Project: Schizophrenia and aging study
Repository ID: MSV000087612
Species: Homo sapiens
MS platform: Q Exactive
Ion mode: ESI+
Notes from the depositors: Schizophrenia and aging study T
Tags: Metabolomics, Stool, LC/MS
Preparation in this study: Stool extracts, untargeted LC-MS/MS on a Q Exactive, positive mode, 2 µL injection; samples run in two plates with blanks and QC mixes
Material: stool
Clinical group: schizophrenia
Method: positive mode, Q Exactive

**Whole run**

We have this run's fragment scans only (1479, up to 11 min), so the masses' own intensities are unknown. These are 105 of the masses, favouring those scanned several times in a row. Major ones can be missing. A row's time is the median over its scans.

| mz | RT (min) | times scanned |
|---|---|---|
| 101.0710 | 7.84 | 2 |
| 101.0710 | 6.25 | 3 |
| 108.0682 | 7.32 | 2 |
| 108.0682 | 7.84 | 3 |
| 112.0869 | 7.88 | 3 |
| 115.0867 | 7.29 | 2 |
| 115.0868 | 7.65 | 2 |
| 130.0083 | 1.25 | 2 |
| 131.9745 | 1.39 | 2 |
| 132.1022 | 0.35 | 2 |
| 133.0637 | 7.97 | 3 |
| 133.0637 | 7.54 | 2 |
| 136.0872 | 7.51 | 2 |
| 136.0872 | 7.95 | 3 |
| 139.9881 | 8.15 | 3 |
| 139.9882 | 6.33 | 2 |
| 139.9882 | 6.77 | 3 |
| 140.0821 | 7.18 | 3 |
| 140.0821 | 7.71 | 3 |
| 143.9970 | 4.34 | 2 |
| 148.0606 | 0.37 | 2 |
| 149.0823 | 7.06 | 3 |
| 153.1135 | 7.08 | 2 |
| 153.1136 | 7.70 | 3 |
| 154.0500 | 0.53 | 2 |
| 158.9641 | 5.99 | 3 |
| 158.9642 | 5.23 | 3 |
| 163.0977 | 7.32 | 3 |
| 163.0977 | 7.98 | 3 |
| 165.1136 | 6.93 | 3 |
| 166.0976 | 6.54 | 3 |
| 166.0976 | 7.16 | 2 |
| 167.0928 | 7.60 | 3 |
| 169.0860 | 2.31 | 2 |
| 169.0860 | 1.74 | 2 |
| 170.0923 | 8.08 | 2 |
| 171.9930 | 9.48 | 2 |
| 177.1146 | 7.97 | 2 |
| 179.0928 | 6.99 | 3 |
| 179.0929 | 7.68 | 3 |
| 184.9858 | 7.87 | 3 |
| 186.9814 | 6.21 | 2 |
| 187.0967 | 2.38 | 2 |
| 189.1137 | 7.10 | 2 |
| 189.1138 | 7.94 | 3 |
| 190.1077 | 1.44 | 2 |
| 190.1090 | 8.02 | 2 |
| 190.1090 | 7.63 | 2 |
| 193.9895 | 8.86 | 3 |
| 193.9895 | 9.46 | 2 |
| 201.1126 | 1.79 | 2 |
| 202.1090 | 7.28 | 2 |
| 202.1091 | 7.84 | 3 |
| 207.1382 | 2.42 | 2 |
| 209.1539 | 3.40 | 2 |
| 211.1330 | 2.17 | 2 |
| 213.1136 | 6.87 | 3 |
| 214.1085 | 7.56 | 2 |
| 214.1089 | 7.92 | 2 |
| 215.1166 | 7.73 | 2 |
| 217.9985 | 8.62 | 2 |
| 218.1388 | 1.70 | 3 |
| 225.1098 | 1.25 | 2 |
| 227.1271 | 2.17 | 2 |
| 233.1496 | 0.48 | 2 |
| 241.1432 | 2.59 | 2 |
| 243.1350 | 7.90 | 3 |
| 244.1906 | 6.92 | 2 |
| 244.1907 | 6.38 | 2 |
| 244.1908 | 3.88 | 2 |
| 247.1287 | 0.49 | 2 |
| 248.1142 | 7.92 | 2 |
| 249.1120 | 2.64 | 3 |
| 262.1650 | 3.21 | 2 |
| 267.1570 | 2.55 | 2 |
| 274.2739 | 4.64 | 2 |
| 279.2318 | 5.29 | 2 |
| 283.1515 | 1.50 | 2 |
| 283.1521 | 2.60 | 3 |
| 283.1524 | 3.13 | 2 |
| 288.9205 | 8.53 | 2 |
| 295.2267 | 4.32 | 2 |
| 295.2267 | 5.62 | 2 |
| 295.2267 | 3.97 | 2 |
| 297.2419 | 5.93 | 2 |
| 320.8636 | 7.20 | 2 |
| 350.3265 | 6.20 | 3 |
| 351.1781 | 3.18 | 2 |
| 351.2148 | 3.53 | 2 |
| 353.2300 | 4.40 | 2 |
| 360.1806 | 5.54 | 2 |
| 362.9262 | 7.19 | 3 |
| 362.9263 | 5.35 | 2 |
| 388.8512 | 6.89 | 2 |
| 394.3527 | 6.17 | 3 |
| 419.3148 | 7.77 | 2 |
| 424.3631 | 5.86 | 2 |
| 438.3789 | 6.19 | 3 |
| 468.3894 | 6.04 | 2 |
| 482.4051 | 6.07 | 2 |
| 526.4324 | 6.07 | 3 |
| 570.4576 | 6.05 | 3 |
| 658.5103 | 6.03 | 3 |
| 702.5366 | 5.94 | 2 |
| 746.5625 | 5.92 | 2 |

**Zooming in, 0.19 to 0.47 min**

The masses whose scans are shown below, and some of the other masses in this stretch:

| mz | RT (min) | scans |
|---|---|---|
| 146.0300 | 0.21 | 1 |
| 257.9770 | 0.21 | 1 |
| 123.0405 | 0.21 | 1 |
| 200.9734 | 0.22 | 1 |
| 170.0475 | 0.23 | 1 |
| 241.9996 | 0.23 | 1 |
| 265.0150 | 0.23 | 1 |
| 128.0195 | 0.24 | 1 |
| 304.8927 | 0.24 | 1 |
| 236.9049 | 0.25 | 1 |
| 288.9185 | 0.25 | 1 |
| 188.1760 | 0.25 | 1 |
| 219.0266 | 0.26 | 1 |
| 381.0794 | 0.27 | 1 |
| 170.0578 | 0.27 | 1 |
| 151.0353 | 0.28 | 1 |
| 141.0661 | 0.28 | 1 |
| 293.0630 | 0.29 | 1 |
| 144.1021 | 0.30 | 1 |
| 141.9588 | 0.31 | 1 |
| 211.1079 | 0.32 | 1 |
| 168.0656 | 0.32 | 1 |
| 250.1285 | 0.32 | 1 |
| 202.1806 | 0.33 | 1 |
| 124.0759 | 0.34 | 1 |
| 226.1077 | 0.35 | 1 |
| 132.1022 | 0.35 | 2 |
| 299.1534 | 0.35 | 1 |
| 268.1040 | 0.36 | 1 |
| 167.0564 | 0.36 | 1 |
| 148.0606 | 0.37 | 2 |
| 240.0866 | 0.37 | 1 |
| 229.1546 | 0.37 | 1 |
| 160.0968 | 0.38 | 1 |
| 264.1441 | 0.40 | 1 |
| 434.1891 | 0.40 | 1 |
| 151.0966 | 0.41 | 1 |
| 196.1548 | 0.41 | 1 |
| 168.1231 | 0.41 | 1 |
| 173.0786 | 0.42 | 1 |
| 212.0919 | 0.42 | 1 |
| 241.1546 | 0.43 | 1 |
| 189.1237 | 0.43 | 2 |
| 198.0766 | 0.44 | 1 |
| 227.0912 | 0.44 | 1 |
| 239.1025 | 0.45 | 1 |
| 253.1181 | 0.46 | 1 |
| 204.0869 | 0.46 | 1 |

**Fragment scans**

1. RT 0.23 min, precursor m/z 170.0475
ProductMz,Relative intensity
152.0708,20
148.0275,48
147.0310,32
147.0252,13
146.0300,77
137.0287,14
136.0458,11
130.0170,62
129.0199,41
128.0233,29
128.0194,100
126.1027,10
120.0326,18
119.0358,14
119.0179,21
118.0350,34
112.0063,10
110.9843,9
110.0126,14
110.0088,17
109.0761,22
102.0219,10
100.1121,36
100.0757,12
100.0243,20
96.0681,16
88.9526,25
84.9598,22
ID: Low-mass fragments fit 109.0761 C6H9N2+.

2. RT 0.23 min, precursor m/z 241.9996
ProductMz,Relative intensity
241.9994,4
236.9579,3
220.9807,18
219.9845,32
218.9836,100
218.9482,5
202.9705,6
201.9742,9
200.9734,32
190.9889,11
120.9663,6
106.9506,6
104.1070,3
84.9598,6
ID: Likely inorganic or metal-containing ion. Estimated probability 0.80.

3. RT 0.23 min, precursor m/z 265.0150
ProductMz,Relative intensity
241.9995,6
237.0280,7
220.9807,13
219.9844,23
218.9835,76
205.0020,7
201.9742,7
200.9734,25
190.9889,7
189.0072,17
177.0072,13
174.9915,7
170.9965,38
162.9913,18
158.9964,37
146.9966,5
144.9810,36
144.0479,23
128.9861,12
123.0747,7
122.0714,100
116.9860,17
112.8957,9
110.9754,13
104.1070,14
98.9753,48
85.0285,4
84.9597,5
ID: Likely metal adduct ion. Estimated probability 0.56.

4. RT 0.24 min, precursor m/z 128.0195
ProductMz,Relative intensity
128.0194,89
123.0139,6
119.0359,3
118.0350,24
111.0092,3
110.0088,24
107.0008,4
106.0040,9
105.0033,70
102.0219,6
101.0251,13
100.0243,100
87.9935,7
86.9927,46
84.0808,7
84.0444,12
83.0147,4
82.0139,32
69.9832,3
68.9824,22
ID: Reads as magnesium adduct ion (MgC3H6NO3+). Estimated probability 0.73.

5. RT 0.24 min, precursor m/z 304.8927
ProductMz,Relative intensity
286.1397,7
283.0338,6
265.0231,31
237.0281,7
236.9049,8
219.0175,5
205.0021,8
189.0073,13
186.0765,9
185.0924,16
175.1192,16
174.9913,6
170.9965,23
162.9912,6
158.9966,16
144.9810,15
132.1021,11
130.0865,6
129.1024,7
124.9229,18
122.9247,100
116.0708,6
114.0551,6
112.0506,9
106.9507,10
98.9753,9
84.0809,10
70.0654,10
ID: Likely inorganic or metal-containing ion. This scan alone may not settle the call. Estimated probability 0.78.

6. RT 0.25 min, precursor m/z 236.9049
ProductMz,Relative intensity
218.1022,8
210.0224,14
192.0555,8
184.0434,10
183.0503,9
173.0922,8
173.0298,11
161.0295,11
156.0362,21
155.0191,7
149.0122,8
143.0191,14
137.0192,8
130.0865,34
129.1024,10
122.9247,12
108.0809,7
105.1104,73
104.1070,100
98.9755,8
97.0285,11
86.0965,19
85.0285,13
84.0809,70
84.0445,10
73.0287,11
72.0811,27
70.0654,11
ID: No confident match or formula.

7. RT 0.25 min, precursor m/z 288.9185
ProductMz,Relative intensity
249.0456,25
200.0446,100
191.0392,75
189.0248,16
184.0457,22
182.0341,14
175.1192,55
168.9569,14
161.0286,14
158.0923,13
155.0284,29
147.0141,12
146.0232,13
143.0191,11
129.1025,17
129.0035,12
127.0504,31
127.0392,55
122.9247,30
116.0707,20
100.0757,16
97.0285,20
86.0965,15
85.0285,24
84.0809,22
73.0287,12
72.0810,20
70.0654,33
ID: Likely inorganic or metal-containing ion. This scan alone may not settle the call. Estimated probability 0.63.

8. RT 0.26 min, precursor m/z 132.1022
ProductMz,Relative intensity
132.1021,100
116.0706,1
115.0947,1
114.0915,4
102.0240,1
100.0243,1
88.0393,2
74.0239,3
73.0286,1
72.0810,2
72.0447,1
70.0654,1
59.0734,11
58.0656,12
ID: Ion C6H14NO2+, likely [M+H]+ of C6H13NO2; structure open. Estimated probability 0.80.
Chance of each structure: Leucine, CC(C)CC(N)C(=O)O as [M+H]+ 0.06; Alanine betaine, CC(C(=O)[O-])[N+](C)(C)C as [M+H]+ 0.04; 2-hydroxy-4,4-dimethylmorpholin-4-ium, C[N+]1(C)CCOC(O)C1 as [M]+ 0.03; not listed 0.87
Peak formulas, by exact mass: 132.1021 C6H14NO2+ (precursor); 116.0706 C5H10NO2+ loss of CH4; 114.0915 C6H12NO+ loss of H2O; 88.0393 C3H6NO2+ loss of C3H8; 74.0239 C2H4NO2+ loss of C4H10; 73.0286 C3H5O2+ loss of C3H9N; 72.0810 C4H10N+ loss of C2H4O2; 72.0447 C3H6NO+ loss of C3H8O; 70.0654 C4H8N+ loss of C2H6O2; 58.0656 C3H8N+ loss of C3H6O2

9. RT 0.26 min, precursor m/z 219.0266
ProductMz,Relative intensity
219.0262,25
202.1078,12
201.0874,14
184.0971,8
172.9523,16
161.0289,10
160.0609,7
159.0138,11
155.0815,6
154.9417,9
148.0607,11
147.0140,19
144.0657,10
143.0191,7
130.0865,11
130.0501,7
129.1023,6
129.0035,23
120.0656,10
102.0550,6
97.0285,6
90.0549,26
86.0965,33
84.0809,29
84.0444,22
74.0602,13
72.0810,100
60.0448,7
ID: Low-mass fragments fit 130.0501 C5H8NO3+, 102.0550 C4H8NO2+, 97.0285 C5H5O2+, 90.0549 C3H8NO2+, 84.0444 C4H6NO+, 74.0602 C3H8NO+, 60.0448 C2H6NO+. Possible markers: 84.0444 (glutamate or glutamine fragment).

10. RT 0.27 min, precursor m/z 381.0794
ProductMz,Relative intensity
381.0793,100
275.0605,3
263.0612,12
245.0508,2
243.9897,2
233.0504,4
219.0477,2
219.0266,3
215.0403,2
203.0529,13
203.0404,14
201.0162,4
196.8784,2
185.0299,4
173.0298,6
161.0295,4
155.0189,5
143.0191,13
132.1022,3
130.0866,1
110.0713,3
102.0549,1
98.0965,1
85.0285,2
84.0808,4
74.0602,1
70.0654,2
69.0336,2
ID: Losses from the precursor: C6H10O5 to 219.0266, C6H12O6 to 201.0162. Low-mass fragments fit 132.1022 C6H14NO2+, 130.0866 C6H12NO2+, 110.0713 C5H8N3+, 102.0549 C4H8NO2+, 98.0965 C6H12N+, 85.0285 C4H5O2+, 84.0808 C5H10N+, 74.0602 C3H8NO+, 70.0654 C4H8N+, 69.0336 C4H5O+. Possible markers: 110.0713 (histidine immonium), 84.0808 (lysine or pipecolate immonium), 70.0654 (proline immonium).

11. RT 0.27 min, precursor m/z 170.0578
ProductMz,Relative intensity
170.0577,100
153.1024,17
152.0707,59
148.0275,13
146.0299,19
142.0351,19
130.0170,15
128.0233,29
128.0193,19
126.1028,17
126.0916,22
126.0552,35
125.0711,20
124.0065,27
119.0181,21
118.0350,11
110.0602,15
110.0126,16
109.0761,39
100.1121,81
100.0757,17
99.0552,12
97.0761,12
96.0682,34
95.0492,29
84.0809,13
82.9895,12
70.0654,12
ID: Comes out with scan 8, and together they fit one molecule, C6H13NO2, as [M+H]+ there and [M+K]+ here. So this ion is probably C6H13KNO2+.

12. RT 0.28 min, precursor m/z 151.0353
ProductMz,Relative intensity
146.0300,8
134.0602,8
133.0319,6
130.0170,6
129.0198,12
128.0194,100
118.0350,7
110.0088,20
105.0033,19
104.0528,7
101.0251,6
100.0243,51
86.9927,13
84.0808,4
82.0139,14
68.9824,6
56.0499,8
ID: Reads as magnesium adduct ion (MgC5H7N2O2+). Estimated probability 0.79.

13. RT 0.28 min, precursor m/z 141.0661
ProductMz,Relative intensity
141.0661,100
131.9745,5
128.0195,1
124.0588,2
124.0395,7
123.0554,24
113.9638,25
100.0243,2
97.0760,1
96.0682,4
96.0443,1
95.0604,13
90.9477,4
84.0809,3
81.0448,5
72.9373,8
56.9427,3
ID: Best ion formula, uncertain: C6H9N2O2+. Estimated probability 0.59.
Chance of each structure for C6H8N2O2 [M+H]+: imidazole propionate, O=C(O)CCc1c[nH]cn1 0.16; not listed 0.84
Peak formulas, by exact mass: 141.0661 C6H9N2O2+ (precursor); 124.0395 C6H6NO2+ loss of NH3; 123.0554 C6H7N2O+ loss of H2O; 97.0760 C5H9N2+ loss of CO2; 95.0604 C5H7N2+ loss of CH2O2; 81.0448 C4H5N2+ loss of C2H4O2

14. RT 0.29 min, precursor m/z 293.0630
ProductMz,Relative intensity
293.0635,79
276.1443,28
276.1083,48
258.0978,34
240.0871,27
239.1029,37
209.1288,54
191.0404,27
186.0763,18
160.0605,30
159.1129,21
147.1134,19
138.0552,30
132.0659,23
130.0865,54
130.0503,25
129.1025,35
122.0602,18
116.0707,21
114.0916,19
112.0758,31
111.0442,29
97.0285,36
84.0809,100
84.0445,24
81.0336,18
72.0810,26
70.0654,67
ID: Low-mass fragments fit 160.0605 C6H10NO4+, 138.0552 C7H8NO2+, 132.0659 C5H10NO3+, 130.0865 C6H12NO2+, 130.0503 C5H8NO3+, 129.1025 C6H13N2O+, 122.0602 C7H8NO+, 116.0707 C5H10NO2+, 114.0916 C6H12NO+, 112.0758 C6H10NO+, 111.0442 C6H7O2+, 97.0285 C5H5O2+, 84.0809 C5H10N+, 84.0445 C4H6NO+, 81.0336 C5H5O+, 72.0810 C4H10N+, 70.0654 C4H8N+. Possible markers: 84.0809 (lysine or pipecolate immonium), 84.0445 (glutamate or glutamine fragment), 70.0654 (proline immonium).

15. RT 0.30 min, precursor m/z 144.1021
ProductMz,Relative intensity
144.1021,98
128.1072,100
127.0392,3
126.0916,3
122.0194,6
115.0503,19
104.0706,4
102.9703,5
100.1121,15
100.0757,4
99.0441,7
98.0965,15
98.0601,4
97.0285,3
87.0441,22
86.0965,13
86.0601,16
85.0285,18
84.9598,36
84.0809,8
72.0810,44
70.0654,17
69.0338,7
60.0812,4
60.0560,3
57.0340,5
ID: The ion is C7H14NO2+. Estimated probability 0.93.
Peak formulas, by exact mass: 144.1021 C7H14NO2+ (precursor); 100.1121 C6H14N+ loss of CO2; 100.0757 C5H10NO+ loss of C2H4O; 99.0441 C5H7O2+ loss of C2H7N; 98.0965 C6H12N+ loss of CH2O2; 87.0441 C4H7O2+ loss of C3H7N; 86.0965 C5H12N+ loss of C2H2O2; 86.0601 C4H8NO+ loss of C3H6O; 85.0285 C4H5O2+ loss of C3H9N; 84.0809 C5H10N+ loss of C2H4O2; 72.0810 C4H10N+ loss of C3H4O2; 70.0654 C4H8N+ loss of C3H6O2; 69.0338 C4H5O+ loss of C3H9NO; 57.0340 C3H5O+ loss of C4H9NO

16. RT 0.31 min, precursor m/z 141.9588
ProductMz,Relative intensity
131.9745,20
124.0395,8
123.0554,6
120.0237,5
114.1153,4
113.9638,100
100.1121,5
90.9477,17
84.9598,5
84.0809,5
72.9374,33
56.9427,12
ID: Likely inorganic or metal-containing ion. Estimated probability 0.80.

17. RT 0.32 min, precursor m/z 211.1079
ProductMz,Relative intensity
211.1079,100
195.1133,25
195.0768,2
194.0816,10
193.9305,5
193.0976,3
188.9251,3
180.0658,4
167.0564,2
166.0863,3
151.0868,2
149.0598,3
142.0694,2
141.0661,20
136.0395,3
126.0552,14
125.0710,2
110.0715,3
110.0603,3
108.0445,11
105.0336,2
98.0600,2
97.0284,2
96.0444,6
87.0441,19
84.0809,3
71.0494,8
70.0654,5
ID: The ion is C10H15N2O3+. Estimated probability 0.98.
Peak formulas, by exact mass: 211.1079 C10H15N2O3+ (precursor); 195.0768 C9H11N2O3+ loss of CH4; 194.0816 C10H12NO3+ loss of NH3; 193.0976 C10H13N2O2+ loss of H2O; 180.0658 C9H10NO3+ loss of CH5N; 166.0863 C9H12NO2+ loss of CH3NO; 151.0868 C8H11N2O+ loss of C2H4O2; 149.0598 C9H9O2+ loss of CH6N2O; 141.0661 C6H9N2O2+ loss of C4H6O; 136.0395 C7H6NO2+ loss of C3H9NO; 126.0552 C6H8NO2+ loss of C4H7NO; 125.0710 C6H9N2O+ loss of C4H6O2; 110.0603 C6H8NO+ loss of C4H7NO2; 108.0445 C6H6NO+ loss of C4H9NO2; 105.0336 C7H5O+ loss of C3H10N2O2; 98.0600 C5H8NO+ loss of C5H7NO2; 97.0284 C5H5O2+ loss of C5H10N2O; 96.0444 C5H6NO+ loss of C5H9NO2; 87.0441 C4H7O2+ loss of C6H8N2O; 84.0809 C5H10N+ loss of C5H5NO3; 71.0494 C4H7O+ loss of C6H8N2O2; 70.0654 C4H8N+ loss of C6H7NO3

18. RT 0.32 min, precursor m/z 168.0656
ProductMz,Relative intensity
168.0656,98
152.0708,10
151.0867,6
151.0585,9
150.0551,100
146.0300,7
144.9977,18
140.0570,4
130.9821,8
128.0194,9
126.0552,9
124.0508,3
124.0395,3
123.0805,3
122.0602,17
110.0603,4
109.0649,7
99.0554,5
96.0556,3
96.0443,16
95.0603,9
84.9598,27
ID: Ion C8H10NO3+, likely [M+H]+ of C8H9NO3; structure open. Estimated probability 0.74.
Peak formulas, by exact mass: 168.0656 C8H10NO3+ (precursor); 150.0551 C8H8NO2+ loss of H2O; 126.0552 C6H8NO2+ loss of C2H2O; 122.0602 C7H8NO+ loss of CH2O2; 109.0649 C7H9O+ loss of CHNO2; 96.0443 C5H6NO+ loss of C3H4O2

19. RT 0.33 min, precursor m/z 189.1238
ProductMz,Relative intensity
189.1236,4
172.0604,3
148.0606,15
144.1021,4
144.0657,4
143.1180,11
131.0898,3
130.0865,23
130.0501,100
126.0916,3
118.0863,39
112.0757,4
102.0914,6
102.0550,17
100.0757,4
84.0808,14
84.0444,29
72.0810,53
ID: Ion C8H17N2O3+, likely [M+H]+ of C8H16N2O3; structure open. Estimated probability 0.76.
Peak formulas, by exact mass: 189.1236 C8H17N2O3+ (precursor); 144.1021 C7H14NO2+ loss of CH3NO; 143.1180 C7H15N2O+ loss of CH2O2; 130.0865 C6H12NO2+ loss of C2H5NO; 130.0501 C5H8NO3+ loss of C3H9N; 118.0863 C5H12NO2+ loss of C3H5NO; 102.0914 C5H12NO+ loss of C3H5NO2; 102.0550 C4H8NO2+ loss of C4H9NO; 100.0757 C5H10NO+ loss of C3H7NO2; 84.0808 C5H10N+ loss of C3H7NO3; 84.0444 C4H6NO+ loss of C4H11NO2; 72.0810 C4H10N+ loss of C4H7NO3

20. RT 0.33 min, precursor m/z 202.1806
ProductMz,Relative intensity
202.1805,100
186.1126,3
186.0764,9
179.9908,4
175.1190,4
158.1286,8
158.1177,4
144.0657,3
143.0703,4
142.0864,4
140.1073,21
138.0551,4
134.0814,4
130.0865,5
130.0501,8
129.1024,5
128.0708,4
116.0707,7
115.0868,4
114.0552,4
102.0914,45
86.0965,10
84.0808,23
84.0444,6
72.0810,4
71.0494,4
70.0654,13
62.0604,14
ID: Tentatively 4-Hydroxy-1-(2-hydroxyethyl)-2,2,6,6-tetramethylpiperidine, CC1(C)CC(O)CC(C)(C)N1CCO or a related isomer (C11H23NO2, [M+H]+). Estimated probability 0.50.
Chance of each structure for C11H23NO2 [M+H]+: 4-Hydroxy-1-(2-hydroxyethyl)-2,2,6,6-tetramethylpiperidine, CC1(C)CC(O)CC(C)(C)N1CCO 0.22; not listed 0.78
Peak formulas, by exact mass: 202.1805 C11H24NO2+ (precursor); 158.1177 C8H16NO2+ loss of C3H8; 140.1073 C8H14NO+; 130.0865 C6H12NO2+ loss of C5H12; 116.0707 C5H10NO2+ loss of C6H14; 102.0914 C5H12NO+ loss of C6H12O; 86.0965 C5H12N+ loss of C6H12O2; 84.0808 C5H10N+ loss of C6H14O2; 84.0444 C4H6NO+; 72.0810 C4H10N+ loss of C7H14O2; 71.0494 C4H7O+ loss of C7H17NO; 70.0654 C4H8N+ loss of C7H16O2; 62.0604 C2H8NO+ loss of C9H16O

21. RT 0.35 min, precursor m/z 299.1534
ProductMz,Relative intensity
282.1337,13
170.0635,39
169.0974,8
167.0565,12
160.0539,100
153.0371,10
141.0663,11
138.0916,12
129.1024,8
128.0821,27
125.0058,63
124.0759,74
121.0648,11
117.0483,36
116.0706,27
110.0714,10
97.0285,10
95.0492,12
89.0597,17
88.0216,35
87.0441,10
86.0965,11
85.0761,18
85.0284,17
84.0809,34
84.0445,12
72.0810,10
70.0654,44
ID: Ranked ion formulas (unconfirmed): C13H23N4O2S+, score 0.23. Low-mass fragments fit 169.0974 C8H13N2O2+, 167.0565 C6H7N4O2+, 141.0663 C6H9N2O2+, 138.0916 C8H12NO+, 129.1024 C6H13N2O+, 128.0821 C5H10N3O+, 124.0759 C7H10NO+, 121.0648 C8H9O+, 116.0706 C5H10NO2+, 110.0714 C5H8N3+, 97.0285 C5H5O2+, 95.0492 C6H7O+, 89.0597 C4H9O2+, 87.0441 C4H7O2+, 86.0965 C5H12N+, 85.0761 C4H9N2+, 85.0284 C4H5O2+, 84.0809 C5H10N+, 84.0445 C4H6NO+, 72.0810 C4H10N+, 70.0654 C4H8N+. Possible markers: 89.0597 (polyethylene glycol unit), 84.0809 (lysine or pipecolate immonium), 70.0654 (proline immonium).

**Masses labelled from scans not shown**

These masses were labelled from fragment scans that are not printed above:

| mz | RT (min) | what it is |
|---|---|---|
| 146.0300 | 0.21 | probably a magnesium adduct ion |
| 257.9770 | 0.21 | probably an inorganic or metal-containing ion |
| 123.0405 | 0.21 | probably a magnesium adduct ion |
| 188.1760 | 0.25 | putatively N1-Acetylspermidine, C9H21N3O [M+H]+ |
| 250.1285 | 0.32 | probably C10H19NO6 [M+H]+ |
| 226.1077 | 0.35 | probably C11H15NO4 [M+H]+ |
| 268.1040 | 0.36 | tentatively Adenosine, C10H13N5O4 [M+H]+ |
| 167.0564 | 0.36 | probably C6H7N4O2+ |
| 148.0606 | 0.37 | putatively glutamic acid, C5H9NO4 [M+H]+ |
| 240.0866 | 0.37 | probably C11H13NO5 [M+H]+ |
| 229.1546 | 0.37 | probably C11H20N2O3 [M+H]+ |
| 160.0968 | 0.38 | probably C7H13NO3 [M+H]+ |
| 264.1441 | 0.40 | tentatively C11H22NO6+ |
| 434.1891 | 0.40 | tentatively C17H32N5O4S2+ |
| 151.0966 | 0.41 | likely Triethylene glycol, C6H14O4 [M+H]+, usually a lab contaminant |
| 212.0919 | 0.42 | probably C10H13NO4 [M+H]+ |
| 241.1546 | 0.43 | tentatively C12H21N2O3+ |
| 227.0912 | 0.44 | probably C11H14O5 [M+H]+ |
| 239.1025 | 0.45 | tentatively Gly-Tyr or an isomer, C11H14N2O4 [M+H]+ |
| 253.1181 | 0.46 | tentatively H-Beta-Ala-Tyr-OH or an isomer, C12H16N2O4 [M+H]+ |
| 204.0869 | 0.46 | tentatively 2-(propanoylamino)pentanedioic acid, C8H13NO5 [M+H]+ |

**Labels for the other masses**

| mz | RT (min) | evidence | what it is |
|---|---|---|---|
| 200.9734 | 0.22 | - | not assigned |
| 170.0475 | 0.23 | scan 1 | not assigned |
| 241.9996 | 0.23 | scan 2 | probably an inorganic or metal-containing ion |
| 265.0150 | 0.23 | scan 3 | probably a metal adduct ion |
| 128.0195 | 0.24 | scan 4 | probably a magnesium adduct ion |
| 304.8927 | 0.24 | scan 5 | probably an inorganic or metal-containing ion |
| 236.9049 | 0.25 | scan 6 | not assigned |
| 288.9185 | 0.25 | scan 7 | probably an inorganic or metal-containing ion |
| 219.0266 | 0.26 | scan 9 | not assigned |
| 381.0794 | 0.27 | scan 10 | not assigned |
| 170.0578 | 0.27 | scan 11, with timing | probably [M+K]+ of the molecule that gives 132.1022 (C6H13NO2) |
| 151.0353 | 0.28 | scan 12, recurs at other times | probably a magnesium adduct ion (perhaps background, or a peak's tail) |
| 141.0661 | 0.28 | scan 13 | tentatively C6H9N2O2+ |
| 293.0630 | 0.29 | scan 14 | not assigned |
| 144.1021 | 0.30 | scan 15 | C7H14NO2+ |
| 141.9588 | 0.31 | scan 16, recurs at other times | probably an inorganic or metal-containing ion (perhaps background, or a peak's tail) |
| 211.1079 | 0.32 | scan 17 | C10H15N2O3+ |
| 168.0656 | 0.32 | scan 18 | probably C8H9NO3 [M+H]+ |
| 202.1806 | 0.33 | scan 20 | tentatively 4-Hydroxy-1-(2-hydroxyethyl)-2,2,6,6-tetramethylpiperidine or an isomer, C11H23NO2 [M+H]+, usually a lab contaminant |
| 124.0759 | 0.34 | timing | probably [M+H-2H2O]+ of the molecule that gives 160.0968 (C7H13NO3) |
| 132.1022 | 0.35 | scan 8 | probably C6H13NO2 [M+H]+ |
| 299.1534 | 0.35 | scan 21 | not assigned |
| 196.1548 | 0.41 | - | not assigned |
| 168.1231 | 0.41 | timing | probably [M+NH4]+ of the molecule that gives 151.0966 (likely Triethylene glycol), usually a lab contaminant |
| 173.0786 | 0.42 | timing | probably [M+Na]+ of the molecule that gives 151.0966 (likely Triethylene glycol), usually a lab contaminant |
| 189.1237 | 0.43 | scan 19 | probably C8H16N2O3 [M+H]+ |
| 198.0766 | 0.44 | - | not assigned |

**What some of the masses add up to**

- At 0.35 min, 2 masses probably come from one molecule, C6H13NO2: 132.1022 [M+H]+ and 170.0578 [M+K]+.
- At 0.38 min, 2 masses probably come from one molecule, C7H13NO3: 160.0968 [M+H]+ and 124.0759 [M+H-2H2O]+.
- At 0.41 min, 3 masses probably come from one molecule, likely Triethylene glycol (C6H14O4), usually a lab contaminant: 151.0966 [M+H]+, 173.0786 [M+Na]+ and 168.1231 [M+NH4]+.